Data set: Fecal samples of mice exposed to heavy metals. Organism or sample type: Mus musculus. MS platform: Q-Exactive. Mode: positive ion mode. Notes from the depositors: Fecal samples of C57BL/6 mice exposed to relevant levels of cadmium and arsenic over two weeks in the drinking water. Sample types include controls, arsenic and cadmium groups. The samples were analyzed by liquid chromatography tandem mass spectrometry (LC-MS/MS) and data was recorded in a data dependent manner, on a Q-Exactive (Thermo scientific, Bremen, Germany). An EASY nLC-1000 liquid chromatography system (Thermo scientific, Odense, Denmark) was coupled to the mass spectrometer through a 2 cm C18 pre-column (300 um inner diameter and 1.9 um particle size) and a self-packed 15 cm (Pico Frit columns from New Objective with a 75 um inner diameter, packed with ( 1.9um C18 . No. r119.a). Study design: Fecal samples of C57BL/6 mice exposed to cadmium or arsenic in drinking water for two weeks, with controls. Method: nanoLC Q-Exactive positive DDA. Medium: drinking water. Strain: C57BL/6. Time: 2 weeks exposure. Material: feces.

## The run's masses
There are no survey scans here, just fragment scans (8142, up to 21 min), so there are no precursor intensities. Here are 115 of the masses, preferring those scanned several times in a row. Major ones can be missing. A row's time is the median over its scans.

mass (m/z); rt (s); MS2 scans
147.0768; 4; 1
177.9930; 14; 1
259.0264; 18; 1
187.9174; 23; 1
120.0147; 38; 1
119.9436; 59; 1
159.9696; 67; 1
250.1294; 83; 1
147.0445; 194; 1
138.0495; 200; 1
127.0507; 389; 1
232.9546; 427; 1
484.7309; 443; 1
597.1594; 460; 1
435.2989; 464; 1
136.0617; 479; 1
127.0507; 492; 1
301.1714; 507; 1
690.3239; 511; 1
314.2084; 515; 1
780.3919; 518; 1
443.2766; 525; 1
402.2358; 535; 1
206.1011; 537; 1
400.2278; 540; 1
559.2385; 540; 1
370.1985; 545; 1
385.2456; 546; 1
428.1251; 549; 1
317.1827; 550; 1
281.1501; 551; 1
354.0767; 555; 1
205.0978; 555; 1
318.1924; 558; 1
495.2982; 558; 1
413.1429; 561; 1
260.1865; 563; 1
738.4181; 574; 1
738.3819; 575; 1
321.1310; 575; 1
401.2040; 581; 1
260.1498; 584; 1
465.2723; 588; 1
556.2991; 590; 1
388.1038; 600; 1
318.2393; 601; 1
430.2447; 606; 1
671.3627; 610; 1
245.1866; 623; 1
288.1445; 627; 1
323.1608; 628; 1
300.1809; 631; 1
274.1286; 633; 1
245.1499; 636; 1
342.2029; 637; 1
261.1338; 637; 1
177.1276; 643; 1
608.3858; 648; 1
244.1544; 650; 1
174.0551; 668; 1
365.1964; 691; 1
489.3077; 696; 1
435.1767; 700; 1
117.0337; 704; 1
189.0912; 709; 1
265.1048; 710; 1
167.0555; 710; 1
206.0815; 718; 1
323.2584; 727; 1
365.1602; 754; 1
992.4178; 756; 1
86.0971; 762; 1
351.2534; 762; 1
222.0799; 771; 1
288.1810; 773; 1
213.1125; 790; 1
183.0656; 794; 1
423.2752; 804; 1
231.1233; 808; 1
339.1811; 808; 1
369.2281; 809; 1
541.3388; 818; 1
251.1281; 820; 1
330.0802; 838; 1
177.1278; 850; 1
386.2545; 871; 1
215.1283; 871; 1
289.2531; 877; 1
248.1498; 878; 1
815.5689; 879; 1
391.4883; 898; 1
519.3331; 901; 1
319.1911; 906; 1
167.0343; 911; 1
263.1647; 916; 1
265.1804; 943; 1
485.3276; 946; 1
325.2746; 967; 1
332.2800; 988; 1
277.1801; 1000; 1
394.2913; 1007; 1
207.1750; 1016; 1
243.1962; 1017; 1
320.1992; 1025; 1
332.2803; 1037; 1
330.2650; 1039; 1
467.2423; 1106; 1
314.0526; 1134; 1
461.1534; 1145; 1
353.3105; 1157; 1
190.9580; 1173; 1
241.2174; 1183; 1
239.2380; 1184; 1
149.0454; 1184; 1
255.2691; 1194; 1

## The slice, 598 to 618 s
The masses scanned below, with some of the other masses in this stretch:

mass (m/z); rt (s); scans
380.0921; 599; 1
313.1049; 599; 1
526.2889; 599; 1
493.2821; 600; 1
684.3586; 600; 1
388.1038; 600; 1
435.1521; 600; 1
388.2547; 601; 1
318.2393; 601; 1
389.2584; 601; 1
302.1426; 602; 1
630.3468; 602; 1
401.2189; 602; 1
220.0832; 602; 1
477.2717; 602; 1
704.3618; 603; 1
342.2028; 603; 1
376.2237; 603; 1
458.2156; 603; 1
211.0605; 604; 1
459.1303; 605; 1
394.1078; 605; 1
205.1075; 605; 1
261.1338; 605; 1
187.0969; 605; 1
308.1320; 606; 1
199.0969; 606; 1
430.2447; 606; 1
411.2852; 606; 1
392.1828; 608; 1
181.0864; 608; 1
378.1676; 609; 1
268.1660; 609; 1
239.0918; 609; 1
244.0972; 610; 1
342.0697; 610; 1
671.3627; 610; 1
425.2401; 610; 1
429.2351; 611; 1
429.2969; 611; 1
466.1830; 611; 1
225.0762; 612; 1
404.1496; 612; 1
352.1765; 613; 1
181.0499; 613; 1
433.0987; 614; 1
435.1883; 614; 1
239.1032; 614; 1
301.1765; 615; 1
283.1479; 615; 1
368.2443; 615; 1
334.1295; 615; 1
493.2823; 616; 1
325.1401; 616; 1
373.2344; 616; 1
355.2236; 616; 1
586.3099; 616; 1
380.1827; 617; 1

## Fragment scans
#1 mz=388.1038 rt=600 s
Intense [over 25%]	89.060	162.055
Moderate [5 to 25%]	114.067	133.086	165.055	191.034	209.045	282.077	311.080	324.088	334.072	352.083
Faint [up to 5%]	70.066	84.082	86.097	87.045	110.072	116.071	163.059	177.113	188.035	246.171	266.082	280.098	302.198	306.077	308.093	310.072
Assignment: Tentative composition C19H18NO8+.
Peaks: m/z 352.083 C19H14NO6+ (2 H2O lost); m/z 334.072 C19H12NO5+ (3 H2O lost); m/z 324.088 C18H14NO5+ (CH2O2 + H2O lost); m/z 310.072 C17H12NO5+ (C2H6O3 lost); m/z 308.093 C18H14NO4+ (CH4O4 lost); m/z 306.077 C18H12NO4+; m/z 282.077 C16H12NO4+ (C3H6O4 lost); m/z 209.045 C10H9O5+ (C9H9NO3 lost); m/z 191.034 C10H7O4+ (C9H11NO4 lost); m/z 188.035 C10H6NO3+; m/z 165.055 C9H9O3+; m/z 162.055 C9H8NO2+; m/z 89.060 C4H9O2+

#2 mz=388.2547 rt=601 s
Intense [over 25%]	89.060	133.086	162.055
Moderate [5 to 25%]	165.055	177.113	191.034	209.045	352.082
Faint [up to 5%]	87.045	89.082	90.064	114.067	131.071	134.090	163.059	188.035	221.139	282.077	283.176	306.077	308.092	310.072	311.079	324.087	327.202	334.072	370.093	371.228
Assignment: The ion is C16H38NO9+. Likely class: Organooxygen compounds.
Peaks: m/z 177.113 C8H17O4+; m/z 165.055 C9H9O3+; m/z 162.055 C9H8NO2+; m/z 133.086 C6H13O3+; m/z 89.060 C4H9O2+

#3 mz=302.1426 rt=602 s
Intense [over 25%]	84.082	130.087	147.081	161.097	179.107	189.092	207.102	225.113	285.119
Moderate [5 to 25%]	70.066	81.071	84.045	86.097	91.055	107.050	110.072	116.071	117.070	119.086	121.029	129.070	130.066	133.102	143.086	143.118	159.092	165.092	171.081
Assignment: Tentative composition C14H24NO4S+. Another ion of the same compound would help confirm this.
Peaks: m/z 225.113 C12H17O4+ (C2H7NS lost); m/z 207.102 C12H15O3+; m/z 189.092 C12H13O2+; m/z 179.107 C11H15O2+ (C3H9NO2S lost); m/z 171.081 C12H11O+; m/z 165.092 C10H13O2+ (C4H11NO2S lost); m/z 161.097 C11H13O+; m/z 147.081 C10H11O+; m/z 143.086 C11H11+; m/z 133.102 C10H13+ (C4H11NO4S lost); m/z 130.087 C6H12NO2+ (C8H12O2S lost); m/z 130.066 C9H8N+; m/z 129.070 C10H9+; m/z 121.029 C7H5O2+; m/z 119.086 C9H11+ (C5H13NO4S lost); m/z 117.070 C9H9+; m/z 116.071 C5H10NO2+ (C9H14O2S lost); m/z 107.050 C7H7O+ (C7H17NO3S lost); m/z 91.055 C7H7+; m/z 86.097 C5H12N+; m/z 84.082 C5H10N+; m/z 84.045 C4H6NO+; m/z 81.071 C6H9+; m/z 70.066 C4H8N+

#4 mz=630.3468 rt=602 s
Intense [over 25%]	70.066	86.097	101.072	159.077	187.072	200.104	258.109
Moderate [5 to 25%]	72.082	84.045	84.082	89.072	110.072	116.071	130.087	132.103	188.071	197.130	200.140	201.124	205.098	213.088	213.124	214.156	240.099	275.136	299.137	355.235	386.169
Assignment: Ion C27H48N7O10+, likely [M+H]+ of C27H47N7O10; structure open. Likely class: Carboxylic acids and derivatives.
Peaks: m/z 386.169 C15H24N5O7+; m/z 275.136 C10H19N4O5+; m/z 258.109 C10H16N3O5+; m/z 240.099 C10H14N3O4+; m/z 214.156 C10H20N3O2+; m/z 213.124 C10H17N2O3+; m/z 213.088 C9H13N2O4+; m/z 205.098 C11H13N2O2+; m/z 201.124 C9H17N2O3+; m/z 200.140 C9H18N3O2+; m/z 200.104 C8H14N3O3+; m/z 197.130 C10H17N2O2+; m/z 188.071 C11H10NO2+; m/z 187.072 C7H11N2O4+; m/z 159.077 C6H11N2O3+; m/z 132.103 C6H14NO2+; m/z 130.087 C6H12NO2+; m/z 116.071 C5H10NO2+; m/z 110.072 C5H8N3+; m/z 101.072 C4H9N2O+; m/z 89.072 C3H9N2O+; m/z 86.097 C5H12N+; m/z 84.082 C5H10N+; m/z 84.045 C4H6NO+; m/z 72.082 C4H10N+; m/z 70.066 C4H8N+

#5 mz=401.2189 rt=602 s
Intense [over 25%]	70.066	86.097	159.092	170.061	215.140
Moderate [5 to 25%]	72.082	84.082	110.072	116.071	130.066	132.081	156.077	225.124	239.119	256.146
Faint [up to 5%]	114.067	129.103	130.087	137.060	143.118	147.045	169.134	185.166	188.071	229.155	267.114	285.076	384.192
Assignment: Ion C21H29N4O4+, likely [M+H]+ of C21H28N4O4; structure open.
Peaks: m/z 384.192 C21H26N3O4+ (NH3 lost); m/z 256.146 C15H18N3O+ (C6H11NO3 lost); m/z 239.119 C15H15N2O+ (C6H14N2O3 lost); m/z 225.124 C11H17N2O3+ (C10H12N2O lost); m/z 215.140 C10H19N2O3+ (C11H10N2O lost); m/z 188.071 C11H10NO2+; m/z 170.061 C11H8NO+; m/z 159.092 C10H11N2+; m/z 156.077 C6H10N3O2+; m/z 143.118 C7H15N2O+; m/z 137.060 C8H9O2+; m/z 132.081 C9H10N+; m/z 130.087 C6H12NO2+; m/z 130.066 C9H8N+; m/z 116.071 C5H10NO2+; m/z 110.072 C5H8N3+; m/z 86.097 C5H12N+; m/z 84.082 C5H10N+; m/z 72.082 C4H10N+; m/z 70.066 C4H8N+
Possible structures for C21H28N4O4 [M+H]+ (probability): CC(C)C(NC(=O)C1CCCN1C(=O)C(N)Cc1c[nH]c2ccccc12)C(=O)O: 43%; CC(C)C(NC(=O)C(N)Cc1c[nH]c2ccccc12)C(=O)N1CCCC1C(=O)O: 3%; not listed: 54%

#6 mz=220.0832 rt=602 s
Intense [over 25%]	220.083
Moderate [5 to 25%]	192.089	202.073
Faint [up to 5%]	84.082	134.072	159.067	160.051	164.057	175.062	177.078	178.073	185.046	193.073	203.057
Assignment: Level 2: C9H9N5O2 | [M+H]+ | CCC(=O)c1cnc2[nH]c(N)nc(=O)c2n1.
Peaks: m/z 220.083 C9H10N5O2+ (precursor); m/z 203.057 C9H7N4O2+ (NH3 lost); m/z 202.073 C9H8N5O+ (H2O lost); m/z 193.073 C8H9N4O2+ (HCN lost); m/z 192.089 C8H10N5O+ (CO lost); m/z 185.046 C9H5N4O+ (H2O + NH3 lost); m/z 178.073 C7H8N5O+ (C2H2O lost); m/z 177.078 C8H9N4O+ (HNCO lost); m/z 175.062 C8H7N4O+ (CH3NO lost); m/z 164.057 C6H6N5O+ from *c1cnc2[nH]c(N)nc(=O)c2n1; m/z 160.051 C8H6N3O+ (CH4N2O lost); m/z 159.067 C8H7N4+ (CH3NO2 lost); m/z 134.072 C7H8N3+ (C2H2N2O2 lost)

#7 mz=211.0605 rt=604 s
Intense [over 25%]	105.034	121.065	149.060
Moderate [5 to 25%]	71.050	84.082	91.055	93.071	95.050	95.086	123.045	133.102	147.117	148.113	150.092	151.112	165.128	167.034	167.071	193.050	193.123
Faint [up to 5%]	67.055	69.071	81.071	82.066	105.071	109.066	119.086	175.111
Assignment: Formula only (level 4): ion C10H11O5+; adduct uncertain.
Peaks: m/z 193.050 C10H9O4+ (H2O lost); m/z 167.071 C9H11O3+ (CO2 lost); m/z 167.034 C8H7O4+ (C2H4O lost); m/z 149.060 C9H9O2+ (CH2O3 lost); m/z 123.045 C7H7O2+ (C3H4O3 lost); m/z 121.065 C8H9O+ (C2H2O4 lost); m/z 109.066 C7H9O+ (C3H2O4 lost); m/z 105.071 C8H9+ (C2H2O5 lost); m/z 105.034 C7H5O+ (C3H6O4 lost); m/z 95.086 C7H11+ (C3O5 lost); m/z 95.050 C6H7O+ (C4H4O4 lost); m/z 93.071 C7H9+ (C3H2O5 lost); m/z 91.055 C7H7+ (C3H4O5 lost); m/z 81.071 C6H9+ (C4H2O5 lost); m/z 71.050 C4H7O+ (C6H4O4 lost)

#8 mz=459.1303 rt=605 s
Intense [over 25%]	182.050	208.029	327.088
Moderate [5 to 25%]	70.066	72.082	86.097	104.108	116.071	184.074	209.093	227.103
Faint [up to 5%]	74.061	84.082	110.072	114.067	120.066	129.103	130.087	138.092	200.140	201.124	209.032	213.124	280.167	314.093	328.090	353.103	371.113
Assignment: Ion C16H23N6O8S+, likely [M+H]+ of C16H22N6O8S; structure open.
Peaks: m/z 227.103 C10H15N2O4+; m/z 213.124 C10H17N2O3+; m/z 209.093 C10H13N2O3+; m/z 116.071 C5H10NO2+; m/z 104.108 C5H14NO+; m/z 86.097 C5H12N+; m/z 72.082 C4H10N+; m/z 70.066 C4H8N+
Possible structures for C16H22N6O8S [M+H]+ (probability): CSc1nc(NC(=O)NC(C(=O)O)C(C)O)c2ncn(C3OC(CO)C(O)C3O)c2n1: 44%; CSc1nc(N(C(N)=O)C(C(=O)O)C(C)O)c2ncn(C3OC(CO)C(O)C3O)c2n1: 4%; not listed: 52%

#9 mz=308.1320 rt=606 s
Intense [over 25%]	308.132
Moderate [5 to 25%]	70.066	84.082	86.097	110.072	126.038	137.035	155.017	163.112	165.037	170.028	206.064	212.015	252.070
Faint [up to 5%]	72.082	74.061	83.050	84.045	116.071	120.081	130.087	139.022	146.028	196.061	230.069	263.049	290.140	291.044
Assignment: Level 4: C16H21NO3S | [M+H]+.
Peaks: m/z 308.132 C16H22NO3S+ (precursor); m/z 252.070 C12H14NO3S+ (C4H8 lost); m/z 206.064 C11H12NOS+ (C5H10O2 lost); m/z 170.028 C7H8NO2S+ (C9H14O lost); m/z 165.037 C9H9OS+ (C7H13NO2 lost); m/z 163.112 C11H15O+ (C5H7NO2S lost); m/z 155.017 C7H7O2S+ (C9H15NO lost); m/z 146.028 C5H8NO2S+ (C11H14O lost); m/z 139.022 C7H7OS+ (C9H15NO2 lost); m/z 130.087 C6H12NO2+ (C10H10OS lost); m/z 126.038 C6H8NS+ (C10H14O3 lost); m/z 120.081 C8H10N+ (C8H12O3S lost); m/z 116.071 C5H10NO2+ (C11H12OS lost); m/z 86.097 C5H12N+; m/z 84.082 C5H10N+; m/z 84.045 C4H6NO+; m/z 83.050 C5H7O+; m/z 74.061 C3H8NO+; m/z 72.082 C4H10N+; m/z 70.066 C4H8N+

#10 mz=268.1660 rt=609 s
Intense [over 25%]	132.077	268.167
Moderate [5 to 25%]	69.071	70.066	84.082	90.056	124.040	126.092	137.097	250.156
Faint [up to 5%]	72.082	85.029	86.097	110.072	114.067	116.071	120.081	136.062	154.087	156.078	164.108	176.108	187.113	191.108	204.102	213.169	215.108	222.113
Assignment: Ion C13H22N3O3+, likely [M+H]+ of C13H21N3O3; structure open. Likely class: Carboxylic acids and derivatives.
Peaks: m/z 268.167 C13H22N3O3+ (precursor); m/z 250.156 C13H20N3O2+ (H2O lost); m/z 137.097 C9H13O+ (C4H9N3O2 lost); m/z 132.077 C4H10N3O2+ (C9H12O lost); m/z 126.092 C7H12NO+ (C6H10N2O2 lost); m/z 124.040 C6H6NO2+ (C7H16N2O lost); m/z 90.056 C3H8NO2+ (C10H14N2O lost); m/z 84.082 C5H10N+ (C8H12N2O3 lost); m/z 70.066 C4H8N+ (C9H14N2O3 lost); m/z 69.071 C5H9+ (C8H13N3O3 lost)

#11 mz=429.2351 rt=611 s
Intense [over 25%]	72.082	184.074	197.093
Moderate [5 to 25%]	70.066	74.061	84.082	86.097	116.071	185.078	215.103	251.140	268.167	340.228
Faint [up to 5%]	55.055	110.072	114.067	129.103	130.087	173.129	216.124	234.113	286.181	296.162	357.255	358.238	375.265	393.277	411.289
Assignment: Ion C19H33N4O7+, likely [M+H]+ of C19H32N4O7; structure open. Likely class: Carboxylic acids and derivatives.
Peaks: m/z 286.181 C18H24NO2+; m/z 268.167 C13H22N3O3+ (C6H11NO4 lost); m/z 251.140 C13H19N2O3+ (C6H14N2O4 lost); m/z 216.124 C10H18NO4+; m/z 215.103 C9H15N2O4+; m/z 197.093 C9H13N2O3+; m/z 173.129 C8H17N2O2+; m/z 116.071 C5H10NO2+; m/z 114.067 C4H8N3O+; m/z 110.072 C5H8N3+; m/z 86.097 C5H12N+; m/z 84.082 C5H10N+; m/z 74.061 C3H8NO+; m/z 72.082 C4H10N+; m/z 70.066 C4H8N+
Possible structures for C19H32N4O7 [M+H]+ (probability): CC(=O)NC(C)C(=O)NC(C(=O)NC(C(=O)N1CCCC1C(=O)O)C(C)C)C(C)O (in silico): 13%; not listed: 87%

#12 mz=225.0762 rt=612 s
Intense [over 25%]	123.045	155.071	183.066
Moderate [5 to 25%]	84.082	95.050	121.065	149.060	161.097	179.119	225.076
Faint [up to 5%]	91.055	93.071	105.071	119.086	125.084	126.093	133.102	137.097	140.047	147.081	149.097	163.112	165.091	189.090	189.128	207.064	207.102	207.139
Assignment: Ion C11H13O5+, likely [M+H]+ of C11H12O5; structure open.
Peaks: m/z 225.076 C11H13O5+ (precursor); m/z 183.066 C9H11O4+ (C2H2O lost); m/z 155.071 C8H11O3+ (C3H2O2 lost); m/z 149.060 C9H9O2+ (C2H4O3 lost); m/z 147.081 C10H11O+ (CH2O4 lost); m/z 123.045 C7H7O2+ (C4H6O3 lost); m/z 121.065 C8H9O+ (C3H4O4 lost); m/z 119.086 C9H11+ (C2H2O5 lost); m/z 95.050 C6H7O+ (C5H6O4 lost)
Possible structures for C11H12O5 [M+H]+ (probability): COc1cc(C=O)cc(OC)c1OC(C)=O: 26%; not listed: 74%

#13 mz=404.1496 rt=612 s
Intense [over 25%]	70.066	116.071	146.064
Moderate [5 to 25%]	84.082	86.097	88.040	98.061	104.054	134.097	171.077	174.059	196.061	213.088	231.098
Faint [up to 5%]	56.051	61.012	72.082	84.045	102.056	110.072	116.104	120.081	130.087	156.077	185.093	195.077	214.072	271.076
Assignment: Ion C16H26N3O7S+, likely [M+H]+ of C16H25N3O7S; structure open. Likely class: Carboxylic acids and derivatives.
Peaks: m/z 231.098 C9H15N2O5+ (C7H11NO2S lost); m/z 213.088 C9H13N2O4+ (C7H13NO3S lost); m/z 196.061 C9H10NO4+; m/z 185.093 C8H13N2O3+; m/z 174.059 C7H12NO2S+; m/z 171.077 C7H11N2O3+; m/z 146.064 C6H12NOS+; m/z 134.097 C9H12N+; m/z 116.071 C5H10NO2+; m/z 104.054 C4H10NS+; m/z 98.061 C5H8NO+; m/z 88.040 C3H6NO2+; m/z 86.097 C5H12N+; m/z 84.082 C5H10N+; m/z 70.066 C4H8N+
Possible structures for C16H25N3O7S [M+H]+ (probability): CSCCC(NC(C)=O)C(=O)NC(CC(=O)O)C(=O)N1CCCC1C(=O)O (in silico): 22%; not listed: 78%

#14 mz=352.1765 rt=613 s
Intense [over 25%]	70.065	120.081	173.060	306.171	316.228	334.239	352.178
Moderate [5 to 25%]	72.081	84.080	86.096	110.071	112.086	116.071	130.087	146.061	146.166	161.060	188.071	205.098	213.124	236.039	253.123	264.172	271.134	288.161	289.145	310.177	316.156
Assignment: Ion C18H26NO6+, likely [M+H]+ of C18H25NO6; structure open.
Peaks: m/z 352.178 C18H26NO6+ (precursor); m/z 316.156 C18H22NO4+ (2 H2O lost); m/z 306.171 C17H24NO4+ (CH2O2 lost); m/z 289.145 C17H21O4+ (CH5NO2 lost); m/z 288.161 C17H22NO3+ (CH2O2 + H2O lost); m/z 271.134 C17H19O3+; m/z 253.123 C17H17O2+; m/z 188.071 C11H10NO2+ (C7H16O4 lost); m/z 173.060 C11H9O2+ (C7H17NO4 lost); m/z 161.060 C10H9O2+ (C8H17NO4 lost); m/z 146.061 C9H8NO+; m/z 130.087 C6H12NO2+; m/z 120.081 C8H10N+; m/z 116.071 C5H10NO2+; m/z 86.096 C5H12N+; m/z 84.080 C5H10N+; m/z 72.081 C4H10N+; m/z 70.065 C4H8N+

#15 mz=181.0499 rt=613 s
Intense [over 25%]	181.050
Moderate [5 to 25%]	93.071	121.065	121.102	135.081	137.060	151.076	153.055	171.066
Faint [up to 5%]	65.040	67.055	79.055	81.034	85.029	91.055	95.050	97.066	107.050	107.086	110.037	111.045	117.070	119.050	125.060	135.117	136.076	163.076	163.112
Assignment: [M+H-H2O]+ of C9H10O5; a weak lead is Syringic acid, COc1cc(C(=O)O)cc(OC)c1O or something close to it.
Peaks: m/z 181.050 C9H9O4+ (precursor); m/z 153.055 C8H9O3+ (CO lost); m/z 137.060 C8H9O2+ (CO2 lost); m/z 125.060 C7H9O2+ (C2O2 lost); m/z 119.050 C8H7O+ (CH2O3 lost); m/z 111.045 C6H7O2+ (C3H2O2 lost); m/z 110.037 C6H6O2+•; m/z 107.050 C7H7O+ (C2H2O3 lost); m/z 97.066 C6H9O+ (C3O3 lost); m/z 95.050 C6H7O+ (C3H2O3 lost); m/z 93.071 C7H9+ (C2O4 lost); m/z 91.055 C7H7+ (C2H2O4 lost); m/z 85.029 C4H5O2+ (C5H4O2 lost); m/z 81.034 C5H5O+ (C4H4O3 lost); m/z 79.055 C6H7+ (C3H2O4 lost); m/z 67.055 C5H7+ (C4H2O4 lost); m/z 65.040 C5H5+ (C4H4O4 lost)
Possible structures for C9H10O5 [M+H-H2O]+ (probability): Syringic acid, COc1cc(C(=O)O)cc(OC)c1O: 24%; 3-Hydroxy-4,5-dimethoxybenzoic acid, COc1cc(C(=O)O)cc(O)c1OC: 4%; not listed: 72%

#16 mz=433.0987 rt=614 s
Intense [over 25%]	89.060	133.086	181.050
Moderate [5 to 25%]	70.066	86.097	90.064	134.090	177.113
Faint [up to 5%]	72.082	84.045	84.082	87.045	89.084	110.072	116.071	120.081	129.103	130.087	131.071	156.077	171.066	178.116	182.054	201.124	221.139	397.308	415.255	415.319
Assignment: Fragments with one fitting formula: 89.060 C4H9O2+, 86.097 C5H12N+, 70.066 C4H8N+. Tentative formulas, best first: C14H23N2NaO10P+ 0.15.

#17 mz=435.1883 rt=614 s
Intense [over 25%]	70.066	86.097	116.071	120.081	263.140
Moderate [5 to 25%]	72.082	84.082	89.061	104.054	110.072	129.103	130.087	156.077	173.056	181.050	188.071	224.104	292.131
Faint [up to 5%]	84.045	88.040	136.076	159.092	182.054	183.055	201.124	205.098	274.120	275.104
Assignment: Ion C20H27N4O7+, likely [M+H]+ of C20H26N4O7; structure open.
Peaks: m/z 292.131 C14H18N3O4+ (C6H9NO3 lost); m/z 275.104 C14H15N2O4+ (C6H12N2O3 lost); m/z 263.140 C14H19N2O3+ (C6H8N2O4 lost); m/z 224.104 C10H14N3O3+; m/z 205.098 C11H13N2O2+; m/z 201.124 C9H17N2O3+; m/z 188.071 C11H10NO2+; m/z 181.050 C9H9O4+; m/z 173.056 C6H9N2O4+; m/z 159.092 C10H11N2+; m/z 156.077 C6H10N3O2+; m/z 136.076 C8H10NO+; m/z 130.087 C6H12NO2+; m/z 129.103 C6H13N2O+; m/z 120.081 C8H10N+; m/z 116.071 C5H10NO2+; m/z 110.072 C5H8N3+; m/z 89.061 C4H9O2+; m/z 88.040 C3H6NO2+; m/z 86.097 C5H12N+; m/z 84.082 C5H10N+; m/z 84.045 C4H6NO+; m/z 72.082 C4H10N+; m/z 70.066 C4H8N+
Possible structures for C20H26N4O7 [M+H]+ (probability): NC(CC(=O)O)C(=O)NCC(=O)NC(Cc1ccccc1)C(=O)N1CCCC1C(=O)O (in silico): 18%; not listed: 82%

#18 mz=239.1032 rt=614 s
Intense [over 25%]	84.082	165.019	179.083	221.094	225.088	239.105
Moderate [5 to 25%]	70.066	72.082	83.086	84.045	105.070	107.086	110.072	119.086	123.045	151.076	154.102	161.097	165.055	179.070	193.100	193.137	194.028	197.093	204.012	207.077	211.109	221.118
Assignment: Ion C11H15N2O4+, likely [M+H]+ of C11H14N2O4; structure open.
Peaks: m/z 239.105 C11H15N2O4+ (precursor); m/z 225.088 C10H13N2O4+ (CH2 lost); m/z 221.094 C11H13N2O3+ (H2O lost); m/z 211.109 C10H15N2O3+ (CO lost); m/z 207.077 C10H11N2O3+ (CH4O lost); m/z 197.093 C9H13N2O3+ (C2H2O lost); m/z 179.083 C9H11N2O2+ (C2H4O2 lost); m/z 179.070 C10H11O3+ (CH4N2O lost); m/z 165.055 C9H9O3+ (C2H6N2O lost); m/z 165.019 C8H5O4+ (C3H10N2 lost); m/z 151.076 C9H11O2+ (C2H4N2O2 lost); m/z 123.045 C7H7O2+ (C4H8N2O2 lost); m/z 119.086 C9H11+ (C2H4N2O4 lost); m/z 107.086 C8H11+ (C3H4N2O4 lost); m/z 105.070 C8H9+ (C3H6N2O4 lost); m/z 84.082 C5H10N+ (C6H5NO4 lost); m/z 84.045 C4H6NO+ (C7H9NO3 lost); m/z 83.086 C6H11+ (C5H4N2O4 lost); m/z 72.082 C4H10N+ (C7H5NO4 lost); m/z 70.066 C4H8N+ (C7H7NO4 lost)
Possible structures for C11H14N2O4 [M+H]+ (probability): Gly-Tyr, NCC(=O)NC(Cc1ccc(O)cc1)C(=O)O: 27%; not listed: 73%

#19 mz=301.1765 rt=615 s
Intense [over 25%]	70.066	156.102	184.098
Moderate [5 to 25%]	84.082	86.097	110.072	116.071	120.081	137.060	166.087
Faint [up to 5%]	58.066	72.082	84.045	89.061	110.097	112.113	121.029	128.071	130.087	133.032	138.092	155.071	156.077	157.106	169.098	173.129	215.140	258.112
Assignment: Ion C14H25N2O5+, likely [M+H]+ of C14H24N2O5; structure open.
Peaks: m/z 215.140 C10H19N2O3+ (C4H6O2 lost); m/z 184.098 C9H14NO3+ (C5H11NO2 lost); m/z 169.098 C8H13N2O2+ (C6H12O3 lost); m/z 166.087 C9H12NO2+ (C5H13NO3 lost); m/z 156.102 C8H14NO2+ (C6H11NO3 lost); m/z 137.060 C8H9O2+ (C6H16N2O3 lost); m/z 121.029 C7H5O2+; m/z 120.081 C8H10N+ (C6H15NO5 lost); m/z 116.071 C5H10NO2+ (C9H15NO3 lost); m/z 89.061 C4H9O2+; m/z 86.097 C5H12N+; m/z 84.082 C5H10N+; m/z 72.082 C4H10N+; m/z 70.066 C4H8N+
Possible structures for C14H24N2O5 [M+H]+ (probability): CC(O)CC(=O)N1CCCC1C(=O)NC(C(=O)O)C(C)C (in silico): 13%; not listed: 87%

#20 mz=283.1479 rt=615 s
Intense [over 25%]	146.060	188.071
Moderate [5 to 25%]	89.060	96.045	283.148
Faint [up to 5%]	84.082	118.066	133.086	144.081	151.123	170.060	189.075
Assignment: Fragments with one fitting formula: 96.045 C5H6NO+, 89.060 C4H9O2+. Tentative formulas, best first: C14H23N2O2S+ 0.23.

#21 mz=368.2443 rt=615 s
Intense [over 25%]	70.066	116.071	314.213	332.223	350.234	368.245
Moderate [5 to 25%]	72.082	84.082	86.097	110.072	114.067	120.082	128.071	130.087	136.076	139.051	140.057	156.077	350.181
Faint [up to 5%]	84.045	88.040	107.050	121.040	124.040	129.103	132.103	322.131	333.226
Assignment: The ion is C20H34NO5+.
Peaks: m/z 368.245 C20H34NO5+ (precursor); m/z 350.234 C20H32NO4+ (H2O lost); m/z 332.223 C20H30NO3+ (2 H2O lost); m/z 314.213 C20H28NO2+ (3 H2O lost); m/z 136.076 C8H10NO+; m/z 130.087 C6H12NO2+; m/z 128.071 C6H10NO2+; m/z 120.082 C8H10N+; m/z 116.071 C5H10NO2+; m/z 86.097 C5H12N+; m/z 84.082 C5H10N+; m/z 84.045 C4H6NO+; m/z 72.082 C4H10N+; m/z 70.066 C4H8N+

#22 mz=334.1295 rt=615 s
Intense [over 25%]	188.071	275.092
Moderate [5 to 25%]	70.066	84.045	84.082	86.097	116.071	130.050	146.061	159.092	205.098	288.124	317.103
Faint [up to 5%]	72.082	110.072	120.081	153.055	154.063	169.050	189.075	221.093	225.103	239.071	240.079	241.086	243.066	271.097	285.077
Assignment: Ion C17H20NO6+, likely [M+H]+ of C17H19NO6; structure open.
Peaks: m/z 317.103 C17H17O6+ (NH3 lost); m/z 288.124 C16H18NO4+ (CH2O2 lost); m/z 275.092 C15H15O5+ (C2H5NO lost); m/z 243.066 C14H11O4+ (C3H9NO2 lost); m/z 239.071 C15H11O3+; m/z 188.071 C11H10NO2+ (C6H10O4 lost); m/z 146.061 C9H8NO+ (C8H12O5 lost); m/z 130.050 C5H8NO3+; m/z 116.071 C5H10NO2+; m/z 86.097 C5H12N+; m/z 84.082 C5H10N+; m/z 84.045 C4H6NO+; m/z 70.066 C4H8N+

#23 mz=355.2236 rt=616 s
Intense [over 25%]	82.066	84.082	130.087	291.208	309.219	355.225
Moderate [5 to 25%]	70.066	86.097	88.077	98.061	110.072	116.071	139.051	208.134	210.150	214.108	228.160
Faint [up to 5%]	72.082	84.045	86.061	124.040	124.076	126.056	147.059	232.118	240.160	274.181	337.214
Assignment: The ion is C18H31N2O5+. Another ion of the same compound would help confirm this.
Peaks: m/z 355.225 C18H31N2O5+ (precursor); m/z 309.219 C17H29N2O3+ (CH2O2 lost); m/z 291.208 C17H27N2O2+ (CH2O2 + H2O lost); m/z 274.181 C17H24NO2+; m/z 240.160 C13H22NO3+ (C5H9NO2 lost); m/z 228.160 C12H22NO3+ (C6H9NO2 lost); m/z 214.108 C10H16NO4+ (C8H15NO lost); m/z 210.150 C12H20NO2+ (C6H11NO3 lost); m/z 208.134 C12H18NO2+ (C6H13NO3 lost); m/z 139.051 C6H7N2O2+; m/z 130.087 C6H12NO2+; m/z 124.076 C7H10NO+; m/z 116.071 C5H10NO2+; m/z 98.061 C5H8NO+; m/z 88.077 C4H10NO+; m/z 86.097 C5H12N+; m/z 84.082 C5H10N+; m/z 82.066 C5H8N+; m/z 72.082 C4H10N+; m/z 70.066 C4H8N+

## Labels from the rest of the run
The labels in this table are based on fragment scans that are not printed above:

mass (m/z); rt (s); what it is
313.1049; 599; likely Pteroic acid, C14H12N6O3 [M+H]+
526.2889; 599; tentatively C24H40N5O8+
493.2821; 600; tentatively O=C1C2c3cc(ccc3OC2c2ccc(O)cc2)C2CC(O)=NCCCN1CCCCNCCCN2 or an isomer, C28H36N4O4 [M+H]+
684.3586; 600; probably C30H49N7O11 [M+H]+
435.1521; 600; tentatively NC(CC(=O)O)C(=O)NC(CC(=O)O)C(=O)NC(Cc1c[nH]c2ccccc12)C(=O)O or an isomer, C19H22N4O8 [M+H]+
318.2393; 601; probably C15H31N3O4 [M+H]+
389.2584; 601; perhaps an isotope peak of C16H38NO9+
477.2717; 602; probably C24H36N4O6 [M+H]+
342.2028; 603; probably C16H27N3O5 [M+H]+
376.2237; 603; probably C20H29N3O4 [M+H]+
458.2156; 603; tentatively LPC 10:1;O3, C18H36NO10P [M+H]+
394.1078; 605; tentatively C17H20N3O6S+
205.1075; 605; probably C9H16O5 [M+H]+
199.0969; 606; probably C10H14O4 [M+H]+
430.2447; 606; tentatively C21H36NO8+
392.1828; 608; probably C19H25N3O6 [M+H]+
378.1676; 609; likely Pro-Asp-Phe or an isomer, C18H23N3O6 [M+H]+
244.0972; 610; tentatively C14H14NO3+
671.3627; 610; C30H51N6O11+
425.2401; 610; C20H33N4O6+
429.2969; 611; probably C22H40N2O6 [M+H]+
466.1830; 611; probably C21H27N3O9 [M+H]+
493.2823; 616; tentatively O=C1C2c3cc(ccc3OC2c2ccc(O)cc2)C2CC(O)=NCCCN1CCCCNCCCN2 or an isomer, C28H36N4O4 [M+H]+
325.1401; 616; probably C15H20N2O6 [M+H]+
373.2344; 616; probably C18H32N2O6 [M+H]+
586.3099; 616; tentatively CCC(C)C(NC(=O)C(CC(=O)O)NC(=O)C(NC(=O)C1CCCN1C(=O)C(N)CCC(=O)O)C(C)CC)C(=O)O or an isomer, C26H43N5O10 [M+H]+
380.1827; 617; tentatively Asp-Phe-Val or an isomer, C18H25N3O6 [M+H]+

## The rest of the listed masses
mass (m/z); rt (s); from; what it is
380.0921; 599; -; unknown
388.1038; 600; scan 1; tentatively C19H18NO8+
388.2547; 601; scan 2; C16H38NO9+
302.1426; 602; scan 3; tentatively C14H24NO4S+
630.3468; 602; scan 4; probably C27H47N7O10 [M+H]+
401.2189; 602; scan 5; probably C21H28N4O4 [M+H]+
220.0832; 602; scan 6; putatively CCC(=O)c1cnc2[nH]c(N)nc(=O)c2n1, C9H9N5O2 [M+H]+
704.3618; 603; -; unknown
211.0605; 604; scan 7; C10H11O5+
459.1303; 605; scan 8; probably C16H22N6O8S [M+H]+
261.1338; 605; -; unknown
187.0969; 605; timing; probably [M+H-H2O]+ of the molecule that gives 205.1075 (C9H16O5)
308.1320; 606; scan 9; probably C16H21NO3S [M+H]+
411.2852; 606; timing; probably [M+H-H2O]+ of the molecule that gives 429.2969 (C22H40N2O6)
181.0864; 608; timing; probably [M+H-H2O]+ of the molecule that gives 199.0969 (C10H14O4)
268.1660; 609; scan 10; probably C13H21N3O3 [M+H]+
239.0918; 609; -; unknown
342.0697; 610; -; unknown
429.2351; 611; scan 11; probably C19H32N4O7 [M+H]+
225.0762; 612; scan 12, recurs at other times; probably C11H12O5 [M+H]+ (perhaps background, or a peak's tail)
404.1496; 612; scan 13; probably C16H25N3O7S [M+H]+
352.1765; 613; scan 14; probably C18H25NO6 [M+H]+
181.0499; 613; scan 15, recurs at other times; tentatively Syringic acid or an isomer, C9H10O5 [M+H-H2O]+ (perhaps background, or a peak's tail)
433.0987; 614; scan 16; unknown
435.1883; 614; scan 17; probably C20H26N4O7 [M+H]+
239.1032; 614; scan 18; probably C11H14N2O4 [M+H]+
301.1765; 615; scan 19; probably C14H24N2O5 [M+H]+
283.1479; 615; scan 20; unknown
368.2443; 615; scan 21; C20H34NO5+
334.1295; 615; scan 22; probably C17H19NO6 [M+H]+
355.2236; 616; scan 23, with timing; probably [M+H-H2O]+ of the molecule that gives 373.2344 (C18H32N2O6)

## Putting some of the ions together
- At 605 s, 2 masses probably come from one molecule, C9H16O5: 205.1075 [M+H]+ and 187.0969 [M+H-H2O]+.
- At 606 s, 2 masses probably come from one molecule, C10H14O4: 199.0969 [M+H]+ and 181.0864 [M+H-H2O]+.
- At 611 s, 2 masses probably come from one molecule, C22H40N2O6: 429.2969 [M+H]+ and 411.2852 [M+H-H2O]+.
- At 616 s, 2 masses probably come from one molecule, C18H32N2O6: 373.2344 [M+H]+ and 355.2236 [M+H-H2O]+.